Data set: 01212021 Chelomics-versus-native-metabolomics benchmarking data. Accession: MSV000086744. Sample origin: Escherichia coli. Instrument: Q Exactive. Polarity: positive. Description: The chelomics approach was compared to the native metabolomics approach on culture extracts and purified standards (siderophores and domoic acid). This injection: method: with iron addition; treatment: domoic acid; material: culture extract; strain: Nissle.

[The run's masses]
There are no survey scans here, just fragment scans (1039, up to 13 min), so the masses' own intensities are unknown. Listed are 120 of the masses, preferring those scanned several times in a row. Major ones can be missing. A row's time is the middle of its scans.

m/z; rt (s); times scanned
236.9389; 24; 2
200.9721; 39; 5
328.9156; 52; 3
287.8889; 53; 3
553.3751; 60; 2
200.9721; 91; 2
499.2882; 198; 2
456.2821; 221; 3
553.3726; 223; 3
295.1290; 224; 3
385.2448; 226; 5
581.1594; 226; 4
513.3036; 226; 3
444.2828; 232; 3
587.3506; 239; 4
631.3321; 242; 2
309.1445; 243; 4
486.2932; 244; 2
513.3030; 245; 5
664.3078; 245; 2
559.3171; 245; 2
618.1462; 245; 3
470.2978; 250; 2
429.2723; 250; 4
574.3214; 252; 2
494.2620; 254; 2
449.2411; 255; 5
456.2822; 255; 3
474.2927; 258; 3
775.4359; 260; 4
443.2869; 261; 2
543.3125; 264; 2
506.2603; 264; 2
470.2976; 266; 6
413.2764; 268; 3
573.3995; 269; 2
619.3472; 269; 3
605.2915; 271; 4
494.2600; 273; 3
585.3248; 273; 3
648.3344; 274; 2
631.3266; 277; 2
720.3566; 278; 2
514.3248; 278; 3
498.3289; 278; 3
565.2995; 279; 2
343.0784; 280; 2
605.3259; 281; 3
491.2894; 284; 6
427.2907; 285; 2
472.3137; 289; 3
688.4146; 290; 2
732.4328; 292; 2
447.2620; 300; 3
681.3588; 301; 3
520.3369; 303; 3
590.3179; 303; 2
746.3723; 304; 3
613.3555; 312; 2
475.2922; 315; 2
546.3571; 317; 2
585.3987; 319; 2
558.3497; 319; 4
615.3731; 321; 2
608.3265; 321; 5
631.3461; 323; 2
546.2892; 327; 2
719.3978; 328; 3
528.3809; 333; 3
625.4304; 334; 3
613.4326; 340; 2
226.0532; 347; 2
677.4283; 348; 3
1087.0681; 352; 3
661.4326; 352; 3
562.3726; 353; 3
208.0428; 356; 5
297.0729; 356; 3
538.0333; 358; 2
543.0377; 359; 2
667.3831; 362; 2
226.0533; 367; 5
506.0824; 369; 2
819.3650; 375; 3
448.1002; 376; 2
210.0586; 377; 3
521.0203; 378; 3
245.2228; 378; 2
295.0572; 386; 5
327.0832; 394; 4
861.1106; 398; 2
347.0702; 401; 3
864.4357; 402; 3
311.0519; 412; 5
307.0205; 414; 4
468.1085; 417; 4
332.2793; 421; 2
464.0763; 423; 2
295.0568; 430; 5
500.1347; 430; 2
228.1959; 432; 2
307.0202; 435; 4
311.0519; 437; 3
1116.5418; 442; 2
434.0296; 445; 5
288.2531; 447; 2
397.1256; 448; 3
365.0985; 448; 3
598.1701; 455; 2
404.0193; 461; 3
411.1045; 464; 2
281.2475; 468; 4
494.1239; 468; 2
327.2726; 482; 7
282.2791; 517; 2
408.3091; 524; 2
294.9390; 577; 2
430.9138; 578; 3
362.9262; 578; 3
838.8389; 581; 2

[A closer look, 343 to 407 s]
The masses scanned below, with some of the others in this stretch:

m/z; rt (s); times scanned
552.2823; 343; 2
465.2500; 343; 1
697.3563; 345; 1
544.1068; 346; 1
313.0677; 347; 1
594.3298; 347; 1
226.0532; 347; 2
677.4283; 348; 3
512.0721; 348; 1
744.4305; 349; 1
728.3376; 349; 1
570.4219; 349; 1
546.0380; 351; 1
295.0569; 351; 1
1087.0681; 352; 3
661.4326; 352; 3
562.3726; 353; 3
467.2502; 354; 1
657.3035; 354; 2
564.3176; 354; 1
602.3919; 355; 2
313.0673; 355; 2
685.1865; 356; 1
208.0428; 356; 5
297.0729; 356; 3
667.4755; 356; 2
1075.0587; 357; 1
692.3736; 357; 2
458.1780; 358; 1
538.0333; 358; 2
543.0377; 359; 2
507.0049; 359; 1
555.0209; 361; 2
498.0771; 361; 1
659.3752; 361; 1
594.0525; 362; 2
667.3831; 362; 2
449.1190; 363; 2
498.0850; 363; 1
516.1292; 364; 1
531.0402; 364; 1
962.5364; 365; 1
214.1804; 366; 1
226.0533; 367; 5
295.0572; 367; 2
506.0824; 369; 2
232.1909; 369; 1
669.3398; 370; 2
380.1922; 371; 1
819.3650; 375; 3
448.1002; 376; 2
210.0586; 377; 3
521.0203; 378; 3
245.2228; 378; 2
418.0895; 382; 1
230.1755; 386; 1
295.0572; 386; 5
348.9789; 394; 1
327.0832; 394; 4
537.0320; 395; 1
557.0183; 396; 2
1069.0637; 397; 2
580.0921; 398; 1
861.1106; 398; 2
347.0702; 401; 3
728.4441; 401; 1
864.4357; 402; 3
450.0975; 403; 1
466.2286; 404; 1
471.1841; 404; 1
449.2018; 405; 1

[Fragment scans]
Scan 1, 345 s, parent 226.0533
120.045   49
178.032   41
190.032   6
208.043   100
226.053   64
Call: Likely formula C10H11NO3S ([M+H]+, ion C10H12NO3S+).
Assigned peaks:
- 120.045: C7H6NO+
- 178.032: C9H8NOS+ (CH4O2 lost)
- 190.032: C10H8NOS+ (2 H2O lost)
- 208.043: C10H10NO2S+ (H2O lost)
- 226.053: precursor
Structure candidates for C10H11NO3S [M+H]+, most likely first:
- OCC1N=C(c2ccccc2O)SC1O (in silico) 0.05
- Oc1ccccc1C1=NC(C(O)O)CS1 (in silico) 0.04
- OCC1(O)CSC(c2ccccc2O)=N1 (in silico) 0.03
- something else 0.88

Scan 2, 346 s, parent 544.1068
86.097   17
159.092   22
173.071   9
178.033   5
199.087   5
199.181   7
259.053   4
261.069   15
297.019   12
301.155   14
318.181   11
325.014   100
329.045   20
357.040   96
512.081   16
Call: Losses from the precursor: CH4O to 512.081. Fragments with one fitting formula: 159.092 C10H11N2+, 86.097 C5H12N+. No formula scored well. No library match.

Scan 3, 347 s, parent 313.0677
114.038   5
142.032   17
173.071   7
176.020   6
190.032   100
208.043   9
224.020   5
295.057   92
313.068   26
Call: Likely formula C13H16N2O3S2 ([M+H]+, ion C13H17N2O3S2+).
Assigned peaks:
- 114.038: C5H8NS+
- 142.032: C6H8NOS+
- 173.071: C10H9N2O+
- 176.020: C6H10NOS2+
- 190.032: C10H8NOS+
- 208.043: C10H10NO2S+
- 224.020: C10H10NOS2+ (C3H7NO2 lost)
- 295.057: C13H15N2O2S2+ (H2O lost)
- 313.068: precursor
Structure candidates for C13H16N2O3S2 [M+H]+, most likely first:
- Oc1ccccc1C1=NC(C2NC(C(O)O)CS2)CS1 (in silico) 0.18
- something else 0.82

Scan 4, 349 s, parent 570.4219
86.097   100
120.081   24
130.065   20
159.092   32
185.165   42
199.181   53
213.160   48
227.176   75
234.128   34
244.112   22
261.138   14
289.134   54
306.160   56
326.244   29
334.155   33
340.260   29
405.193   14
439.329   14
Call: Best ion formula, uncertain: C29H56N5O6+.
Assigned peaks:
- 86.097: C5H12N+
- 120.081: C8H10N+
- 130.065: C9H8N+
- 159.092: C10H11N2+
- 185.165: C10H21N2O+
- 199.181: C11H23N2O+
- 213.160: C11H21N2O2+
- 227.176: C12H23N2O2+
- 234.128: C17H16N+
- 244.112: C18H14N+
- 261.138: C15H19NO3+•
- 289.134: C19H17N2O+
- 306.160: C19H20N3O+
- 326.244: C17H32N3O3+
- 340.260: C18H34N3O3+
- 439.329: C23H43N4O4+

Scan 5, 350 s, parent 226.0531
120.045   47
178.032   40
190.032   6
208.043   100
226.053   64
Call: Likely formula C10H11NO3S ([M+H]+, ion C10H12NO3S+).
Assigned peaks:
- 120.045: C7H6NO+
- 178.032: C9H8NOS+ (CH4O2 lost)
- 190.032: C10H8NOS+ (2 H2O lost)
- 208.043: C10H10NO2S+ (H2O lost)
- 226.053: precursor
Structure candidates for C10H11NO3S [M+H]+, most likely first:
- OCC1N=C(c2ccccc2O)SC1O (in silico) 0.05
- Oc1ccccc1C1=NC(C(O)O)CS1 (in silico) 0.04
- OCC1(O)CSC(c2ccccc2O)=N1 (in silico) 0.03
- something else 0.88

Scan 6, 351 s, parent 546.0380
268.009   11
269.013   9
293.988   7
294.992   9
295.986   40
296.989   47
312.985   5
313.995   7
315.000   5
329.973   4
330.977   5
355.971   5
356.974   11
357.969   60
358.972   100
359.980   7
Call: Ranked ion formulas (unconfirmed): C20H20NO13S2+, score 0.11. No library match.

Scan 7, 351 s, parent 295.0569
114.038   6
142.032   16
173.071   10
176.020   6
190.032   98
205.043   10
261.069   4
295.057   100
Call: Likely formula C13H14N2O2S2 ([M+H]+, ion C13H15N2O2S2+).
Assigned peaks:
- 114.038: C5H8NS+
- 142.032: C6H8NOS+
- 173.071: C10H9N2O+
- 176.020: C6H10NOS2+
- 190.032: C10H8NOS+
- 205.043: C10H9N2OS+ (C3H6OS lost)
- 261.069: C13H13N2O2S+ (H2S lost)
- 295.057: precursor
Structure candidates for C13H14N2O2S2 [M+H]+, most likely first:
- O=CC1CSC(C2CSC(c3ccccc3O)=N2)N1 (in silico) 0.20
- something else 0.80

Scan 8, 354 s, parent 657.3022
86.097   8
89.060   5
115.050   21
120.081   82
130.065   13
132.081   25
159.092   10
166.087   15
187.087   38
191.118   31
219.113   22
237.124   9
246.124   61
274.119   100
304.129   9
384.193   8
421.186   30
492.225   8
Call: Likely formula C35H40N6O7 ([M+H]+, ion C35H41N6O7+). Likely class: Polypeptides.
Assigned peaks:
- 86.097: C5H12N+
- 115.050: C4H7N2O2+
- 120.081: C8H10N+
- 130.065: C9H8N+
- 132.081: C9H10N+
- 159.092: C10H11N2+
- 166.087: C9H12NO2+
- 187.087: C11H11N2O+
- 191.118: C11H15N2O+
- 219.113: C12H15N2O2+
- 237.124: C12H17N2O3+
- 246.124: C13H16N3O2+
- 274.119: C14H16N3O3+
- 304.129: C15H18N3O4+
- 384.193: C21H26N3O4+
- 421.186: C20H27N3O7+•
- 492.225: C26H30N5O5+
Structure candidates for C35H40N6O7 [M+H]+, most likely first:
- CC(NC(=O)C(Cc1ccccc1)NC(=O)C(Cc1c[nH]c2ccccc12)NC(=O)C(N)CO)C(=O)NC(Cc1ccccc1)C(=O)O (in silico) 0.20
- something else 0.80

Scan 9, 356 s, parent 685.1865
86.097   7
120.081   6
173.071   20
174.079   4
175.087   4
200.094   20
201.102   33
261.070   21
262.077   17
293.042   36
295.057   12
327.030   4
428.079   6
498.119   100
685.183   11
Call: Fragments with one fitting formula: 120.081 C8H10N+, 86.097 C5H12N+. No formula scored well. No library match.

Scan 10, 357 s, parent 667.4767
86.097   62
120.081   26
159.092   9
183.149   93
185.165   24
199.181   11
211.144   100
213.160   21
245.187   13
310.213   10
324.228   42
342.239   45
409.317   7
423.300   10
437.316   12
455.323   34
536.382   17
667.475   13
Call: Likely formula C34H62N6O7 ([M+H]+, ion C34H63N6O7+).
Assigned peaks:
- 86.097: C5H12N+
- 120.081: C8H10N+
- 159.092: C10H11N2+
- 183.149: C10H19N2O+
- 185.165: C10H21N2O+
- 199.181: C11H23N2O+
- 211.144: C11H19N2O2+
- 213.160: C11H21N2O2+
- 245.187: C12H25N2O3+
- 310.213: C16H28N3O3+
- 324.228: C17H30N3O3+
- 342.239: C17H32N3O4+
- 423.300: C24H41NO5+•
- 437.316: C25H43NO5+•
- 455.323: C23H43N4O5+
- 536.382: C28H50N5O5+
- 667.475: precursor

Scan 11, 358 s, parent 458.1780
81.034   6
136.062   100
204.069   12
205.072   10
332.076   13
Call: Best ion formula, uncertain: C20H24N7O6+.
Assigned peaks:
- 81.034: C5H5O+
- 136.062: C5H6N5+
- 204.069: C14H8N2+•
- 205.072: C9H9N4O2+
- 332.076: C12H10N7O5+
Structure candidates for C20H23N7O6 [M+H]+, most likely first:
- COc1ccc(CC(N)C(=O)NC2C(C(=O)O)OC(n3cnc4c(N)ncnc43)C2O)cc1 0.46
- something else 0.54

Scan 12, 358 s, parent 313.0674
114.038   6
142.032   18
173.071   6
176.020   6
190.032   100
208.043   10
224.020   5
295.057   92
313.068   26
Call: Likely formula C13H16N2O3S2 ([M+H]+, ion C13H17N2O3S2+).
Assigned peaks:
- 114.038: C5H8NS+
- 142.032: C6H8NOS+
- 173.071: C10H9N2O+
- 176.020: C6H10NOS2+
- 190.032: C10H8NOS+
- 208.043: C10H10NO2S+
- 224.020: C10H10NOS2+ (C3H7NO2 lost)
- 295.057: C13H15N2O2S2+ (H2O lost)
- 313.068: precursor
Structure candidates for C13H16N2O3S2 [M+H]+, most likely first:
- Oc1ccccc1C1=NC(C2NC(C(O)O)CS2)CS1 (in silico) 0.18
- something else 0.82

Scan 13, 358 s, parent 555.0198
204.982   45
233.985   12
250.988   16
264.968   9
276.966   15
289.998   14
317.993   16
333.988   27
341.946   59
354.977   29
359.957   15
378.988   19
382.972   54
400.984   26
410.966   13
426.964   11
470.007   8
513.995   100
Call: Reads as inorganic or metal-containing ion.

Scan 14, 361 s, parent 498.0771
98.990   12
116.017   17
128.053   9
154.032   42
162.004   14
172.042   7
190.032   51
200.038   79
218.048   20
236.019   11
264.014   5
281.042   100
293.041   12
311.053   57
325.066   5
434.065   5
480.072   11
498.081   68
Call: No formula scored well. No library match.

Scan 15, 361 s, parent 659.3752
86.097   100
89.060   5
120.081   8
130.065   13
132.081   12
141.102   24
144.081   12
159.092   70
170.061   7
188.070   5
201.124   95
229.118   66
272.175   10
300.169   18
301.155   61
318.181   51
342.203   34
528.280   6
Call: Fragments with one fitting formula: 159.092 C10H11N2+, 144.081 C10H10N+, 132.081 C9H10N+, 130.065 C9H8N+, 120.081 C8H10N+, 89.060 C4H9O2+, 86.097 C5H12N+. No formula scored well. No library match.

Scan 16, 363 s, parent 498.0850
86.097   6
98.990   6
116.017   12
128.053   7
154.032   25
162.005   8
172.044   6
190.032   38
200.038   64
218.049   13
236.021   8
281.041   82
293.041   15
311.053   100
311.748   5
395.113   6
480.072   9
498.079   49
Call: Fragments with one fitting formula: 86.097 C5H12N+. Ranked ion formulas (unconfirmed): C24H25BrN3O2S+, score 0.17. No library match.

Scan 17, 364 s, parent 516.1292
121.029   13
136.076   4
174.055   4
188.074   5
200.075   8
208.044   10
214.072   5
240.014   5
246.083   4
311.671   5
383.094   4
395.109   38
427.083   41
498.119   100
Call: Likely formula C21H29N3O6S3 ([M+H]+, ion C21H30N3O6S3+).
Assigned peaks:
- 121.029: C7H5O2+
- 136.076: C8H10NO+
- 174.055: C10H8NO2+
- 188.074: C8H14NO2S+
- 200.075: C9H14NO2S+
- 208.044: C10H10NO2S+
- 383.094: C17H23N2O2S3+
- 395.109: C18H23N2O4S2+
- 427.083: C18H23N2O4S3+ (C3H7NO2 lost)
- 498.119: C21H28N3O5S3+ (H2O lost)

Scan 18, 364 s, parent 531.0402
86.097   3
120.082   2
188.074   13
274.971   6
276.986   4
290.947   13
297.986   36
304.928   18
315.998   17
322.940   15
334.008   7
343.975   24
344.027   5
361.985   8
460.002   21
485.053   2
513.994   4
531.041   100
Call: Reads as inorganic or metal-containing ion.

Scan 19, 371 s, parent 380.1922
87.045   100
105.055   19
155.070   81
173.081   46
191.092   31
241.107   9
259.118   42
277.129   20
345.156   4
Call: [M+NH4]+ of C16H26O9, probably CC(O)CC(=O)OC(C)CC(=O)OC(C)CC(=O)OC(C)CC(=O)O.
Assigned peaks:
- 87.045: C4H7O2+
- 105.055: C4H9O3+
- 155.070: C8H11O3+
- 173.081: C8H13O4+
- 191.092: C8H15O5+
- 259.118: C12H19O6+
- 277.129: C12H21O7+
- 345.156: C16H25O8+ (H2O + NH3 lost)
Structure candidates for C16H26O9 [M+NH4]+, most likely first:
- CC(O)CC(=O)OC(C)CC(=O)OC(C)CC(=O)OC(C)CC(=O)O 0.71
- something else 0.29

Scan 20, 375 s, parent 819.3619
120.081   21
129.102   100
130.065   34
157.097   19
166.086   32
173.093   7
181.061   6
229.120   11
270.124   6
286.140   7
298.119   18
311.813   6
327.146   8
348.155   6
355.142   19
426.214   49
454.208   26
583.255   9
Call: Fragments with one fitting formula: 130.065 C9H8N+, 129.102 C6H13N2O+, 120.081 C8H10N+. No formula scored well. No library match.

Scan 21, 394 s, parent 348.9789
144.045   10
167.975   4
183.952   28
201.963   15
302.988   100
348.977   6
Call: Reads as inorganic or metal-containing ion.

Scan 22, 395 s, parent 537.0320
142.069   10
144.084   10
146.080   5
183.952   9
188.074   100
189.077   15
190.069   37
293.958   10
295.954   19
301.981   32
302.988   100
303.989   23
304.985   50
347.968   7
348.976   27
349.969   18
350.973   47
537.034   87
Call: Reads as inorganic or metal-containing ion.

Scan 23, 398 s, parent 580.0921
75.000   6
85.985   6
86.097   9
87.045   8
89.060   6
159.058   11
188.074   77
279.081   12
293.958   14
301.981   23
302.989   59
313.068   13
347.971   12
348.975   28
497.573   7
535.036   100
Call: Losses from the precursor: C2H7N to 535.036. Fragments with one fitting formula: 89.060 C4H9O2+, 87.045 C4H7O2+, 86.097 C5H12N+. No formula scored well. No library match.

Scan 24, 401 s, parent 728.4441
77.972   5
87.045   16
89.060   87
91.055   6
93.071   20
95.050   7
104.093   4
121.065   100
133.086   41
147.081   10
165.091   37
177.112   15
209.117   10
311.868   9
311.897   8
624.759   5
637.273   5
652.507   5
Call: [M+NH4]+ of C34H62O15; best candidate, uncertain: OCCOCCOCCOCCOCCOCCOCCOCCOCCOCCOCCOCCOCCOCCOc1ccccc1. Likely class: Phenol ethers.
Assigned peaks:
- 87.045: C4H7O2+
- 89.060: C4H9O2+
- 91.055: C7H7+
- 93.071: C7H9+
- 95.050: C6H7O+
- 121.065: C8H9O+
- 133.086: C6H13O3+
- 147.081: C10H11O+
- 165.091: C10H13O2+
- 177.112: C8H17O4+
- 209.117: C12H17O3+
Structure candidates for C34H62O15 [M+NH4]+, most likely first:
- OCCOCCOCCOCCOCCOCCOCCOCCOCCOCCOCCOCCOCCOCCOc1ccccc1 0.63
- something else 0.37

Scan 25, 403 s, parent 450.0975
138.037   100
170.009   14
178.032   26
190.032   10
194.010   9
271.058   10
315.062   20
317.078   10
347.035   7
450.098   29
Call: Best ion formula, uncertain: C20H24N3O3S3+. Another ion of the same compound would help confirm this.
Assigned peaks:
- 138.037: C7H8NS+
- 170.009: C7H8NS2+
- 178.032: C9H8NOS+
- 190.032: C10H8NOS+
- 194.010: C9H8NS2+
- 315.062: C16H15N2OS2+
- 317.078: C16H17N2OS2+
- 347.035: C16H15N2OS3+
- 450.098: precursor

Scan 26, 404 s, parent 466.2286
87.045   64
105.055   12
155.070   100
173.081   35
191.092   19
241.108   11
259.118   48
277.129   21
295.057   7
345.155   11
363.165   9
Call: [M+NH4]+ of C20H32O11, probably CC(O)CC(=O)OC(C)CC(=O)OC(C)CC(=O)OC(C)CC(=O)OC(C)CC(=O)O.
Assigned peaks:
- 87.045: C4H7O2+
- 105.055: C4H9O3+
- 155.070: C8H11O3+
- 173.081: C8H13O4+
- 191.092: C8H15O5+
- 241.108: C12H17O5+
- 259.118: C12H19O6+
- 277.129: C12H21O7+
- 345.155: C16H25O8+
- 363.165: C16H27O9+
Structure candidates for C20H32O11 [M+NH4]+, most likely first:
- CC(O)CC(=O)OC(C)CC(=O)OC(C)CC(=O)OC(C)CC(=O)OC(C)CC(=O)O 0.74
- something else 0.26

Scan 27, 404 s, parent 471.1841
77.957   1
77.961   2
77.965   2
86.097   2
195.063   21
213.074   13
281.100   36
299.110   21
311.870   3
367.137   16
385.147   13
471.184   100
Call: Elutes with scan 26, and the two masses fit one molecule, C20H32O11, as [M+NH4]+ there and [M+Na]+ here. [M+Na]+ of C20H32O11, probably CC(O)CC(=O)OC(C)CC(=O)OC(C)CC(=O)OC(C)CC(=O)OC(C)CC(=O)O. Likely class: Carboxylic acids and derivatives.
Assigned peaks:
- 195.063: C8H12NaO4+
- 213.074: C8H14NaO5+
- 281.100: C12H18NaO6+
- 299.110: C12H20NaO7+
- 367.137: C16H24NaO8+
- 385.147: C16H26NaO9+ (C4H6O2 lost)
- 471.184: precursor
Structure candidates for C20H32O11 [M+Na]+, most likely first:
- CC(O)CC(=O)OC(C)CC(=O)OC(C)CC(=O)OC(C)CC(=O)OC(C)CC(=O)O 0.78
- something else 0.22

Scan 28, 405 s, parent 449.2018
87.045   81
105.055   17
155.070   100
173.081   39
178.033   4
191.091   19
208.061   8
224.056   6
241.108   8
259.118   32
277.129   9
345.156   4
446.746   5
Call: Elutes with scan 26, and together they fit one molecule, C20H32O11, as [M+NH4]+ there and [M+H]+ here. [M+H]+ of C20H32O11; best candidate, uncertain: CC(O)CC(=O)OC(C)CC(=O)OC(C)CC(=O)OC(C)CC(=O)OC(C)CC(=O)O.
Assigned peaks:
- 87.045: C4H7O2+
- 105.055: C4H9O3+
- 155.070: C8H11O3+
- 173.081: C8H13O4+
- 191.091: C8H15O5+
- 241.108: C12H17O5+
- 259.118: C12H19O6+
- 277.129: C12H21O7+
- 345.156: C16H25O8+
Structure candidates, most likely first:
- CC(O)CC(=O)OC(C)CC(=O)OC(C)CC(=O)OC(C)CC(=O)OC(C)CC(=O)O as [M+H]+ 0.52
- CC(O)CC(=O)OC(C)CC(=O)OCC(OC(=O)CC(C)OC(=O)CC(C)O)C(O)CO as [M+H-H2O]+ 0.06
- CC(O)CC(=O)OC(C)CC(=O)OCC(O)C(O)COC(=O)CC(C)OC(=O)CC(C)O as [M+H-H2O]+ 0.05
- CC(O)CC(=O)OC(C)CC(=O)OC(CO)C(CO)OC(=O)CC(C)OC(=O)CC(C)O as [M+H-H2O]+ 0.05
- CC(O)CC(=O)OCC(OC(=O)CC(C)O)C(COC(=O)CC(C)O)OC(=O)CC(C)O as [M+H-H2O]+ 0.04
- something else 0.28

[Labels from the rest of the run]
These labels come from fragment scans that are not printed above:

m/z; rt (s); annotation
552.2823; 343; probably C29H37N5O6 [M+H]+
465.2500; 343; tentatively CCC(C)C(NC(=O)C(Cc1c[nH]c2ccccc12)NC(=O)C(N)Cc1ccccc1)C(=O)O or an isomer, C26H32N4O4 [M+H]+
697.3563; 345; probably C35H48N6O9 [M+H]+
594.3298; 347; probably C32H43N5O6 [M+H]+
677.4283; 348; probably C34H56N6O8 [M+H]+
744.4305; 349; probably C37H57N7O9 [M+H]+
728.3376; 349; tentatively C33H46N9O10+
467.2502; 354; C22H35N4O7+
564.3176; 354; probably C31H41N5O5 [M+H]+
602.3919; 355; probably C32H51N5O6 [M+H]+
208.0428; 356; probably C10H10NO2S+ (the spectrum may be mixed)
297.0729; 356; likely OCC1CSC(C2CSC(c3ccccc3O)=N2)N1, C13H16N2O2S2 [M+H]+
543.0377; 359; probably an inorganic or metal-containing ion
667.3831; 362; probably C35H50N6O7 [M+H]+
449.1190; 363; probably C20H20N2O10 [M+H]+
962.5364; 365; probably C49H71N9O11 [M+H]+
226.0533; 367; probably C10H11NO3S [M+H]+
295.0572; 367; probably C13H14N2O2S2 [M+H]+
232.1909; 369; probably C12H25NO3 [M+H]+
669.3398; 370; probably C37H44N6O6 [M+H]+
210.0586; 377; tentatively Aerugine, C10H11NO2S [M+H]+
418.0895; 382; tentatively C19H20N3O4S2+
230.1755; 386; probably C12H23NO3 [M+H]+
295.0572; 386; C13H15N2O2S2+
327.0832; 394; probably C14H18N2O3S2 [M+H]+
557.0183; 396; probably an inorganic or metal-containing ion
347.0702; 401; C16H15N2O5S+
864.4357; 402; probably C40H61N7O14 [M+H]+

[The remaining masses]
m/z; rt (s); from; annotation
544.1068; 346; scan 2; unlabelled
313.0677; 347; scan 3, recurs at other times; probably C13H16N2O3S2 [M+H]+ (perhaps background, or a peak's tail)
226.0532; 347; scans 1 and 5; probably C10H11NO3S [M+H]+
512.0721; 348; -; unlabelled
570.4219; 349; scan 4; tentatively C29H56N5O6+
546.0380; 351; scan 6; unlabelled
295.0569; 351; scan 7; probably C13H14N2O2S2 [M+H]+
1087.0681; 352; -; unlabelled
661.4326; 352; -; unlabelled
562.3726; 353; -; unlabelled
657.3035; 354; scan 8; probably C35H40N6O7 [M+H]+
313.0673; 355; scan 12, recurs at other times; probably C13H16N2O3S2 [M+H]+ (perhaps background, or a peak's tail)
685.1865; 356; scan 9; unlabelled
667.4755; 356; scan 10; probably C34H62N6O7 [M+H]+
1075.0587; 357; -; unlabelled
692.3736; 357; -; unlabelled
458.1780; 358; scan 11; tentatively C20H24N7O6+
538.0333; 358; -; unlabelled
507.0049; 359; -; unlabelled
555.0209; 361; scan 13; probably an inorganic or metal-containing ion
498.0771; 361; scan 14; unlabelled
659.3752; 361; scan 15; unlabelled
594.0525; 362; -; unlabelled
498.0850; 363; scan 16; unlabelled
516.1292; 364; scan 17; probably C21H29N3O6S3 [M+H]+
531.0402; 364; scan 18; probably an inorganic or metal-containing ion
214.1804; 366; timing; probably [M+H-H2O]+ of the molecule that gives 232.1909 (C12H25NO3)
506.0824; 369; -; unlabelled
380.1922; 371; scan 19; likely CC(O)CC(=O)OC(C)CC(=O)OC(C)CC(=O)OC(C)CC(=O)O, C16H26O9 [M+NH4]+
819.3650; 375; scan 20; unlabelled
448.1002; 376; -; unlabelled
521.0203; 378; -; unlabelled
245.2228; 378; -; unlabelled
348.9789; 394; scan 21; probably an inorganic or metal-containing ion
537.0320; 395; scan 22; probably an inorganic or metal-containing ion
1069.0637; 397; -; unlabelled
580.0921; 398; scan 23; unlabelled
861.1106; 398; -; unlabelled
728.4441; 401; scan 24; tentatively OCCOCCOCCOCCOCCOCCOCCOCCOCCOCCOCCOCCOCCOCCOc1ccccc1, C34H62O15 [M+NH4]+, usually a lab contaminant
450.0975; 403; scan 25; tentatively C20H24N3O3S3+
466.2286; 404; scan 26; likely CC(O)CC(=O)OC(C)CC(=O)OC(C)CC(=O)OC(C)CC(=O)OC(C)CC(=O)O, C20H32O11 [M+NH4]+
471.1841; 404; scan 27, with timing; probably [M+Na]+ of the molecule that gives 466.2286 (C20H32O11)
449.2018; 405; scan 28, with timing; probably [M+H]+ of the molecule that gives 466.2286 (C20H32O11)

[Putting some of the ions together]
- At 369 s, 2 masses probably come from one molecule, C12H25NO3: 232.1909 [M+H]+ and 214.1804 [M+H-H2O]+.
- At 404 s, 3 masses probably come from one molecule, likely CC(O)CC(=O)OC(C)CC(=O)OC(C)CC(=O)OC(C)CC(=O)OC(C)CC(=O)O (C20H32O11): 466.2286 [M+NH4]+, 449.2018 [M+H]+ and 471.1841 [M+Na]+.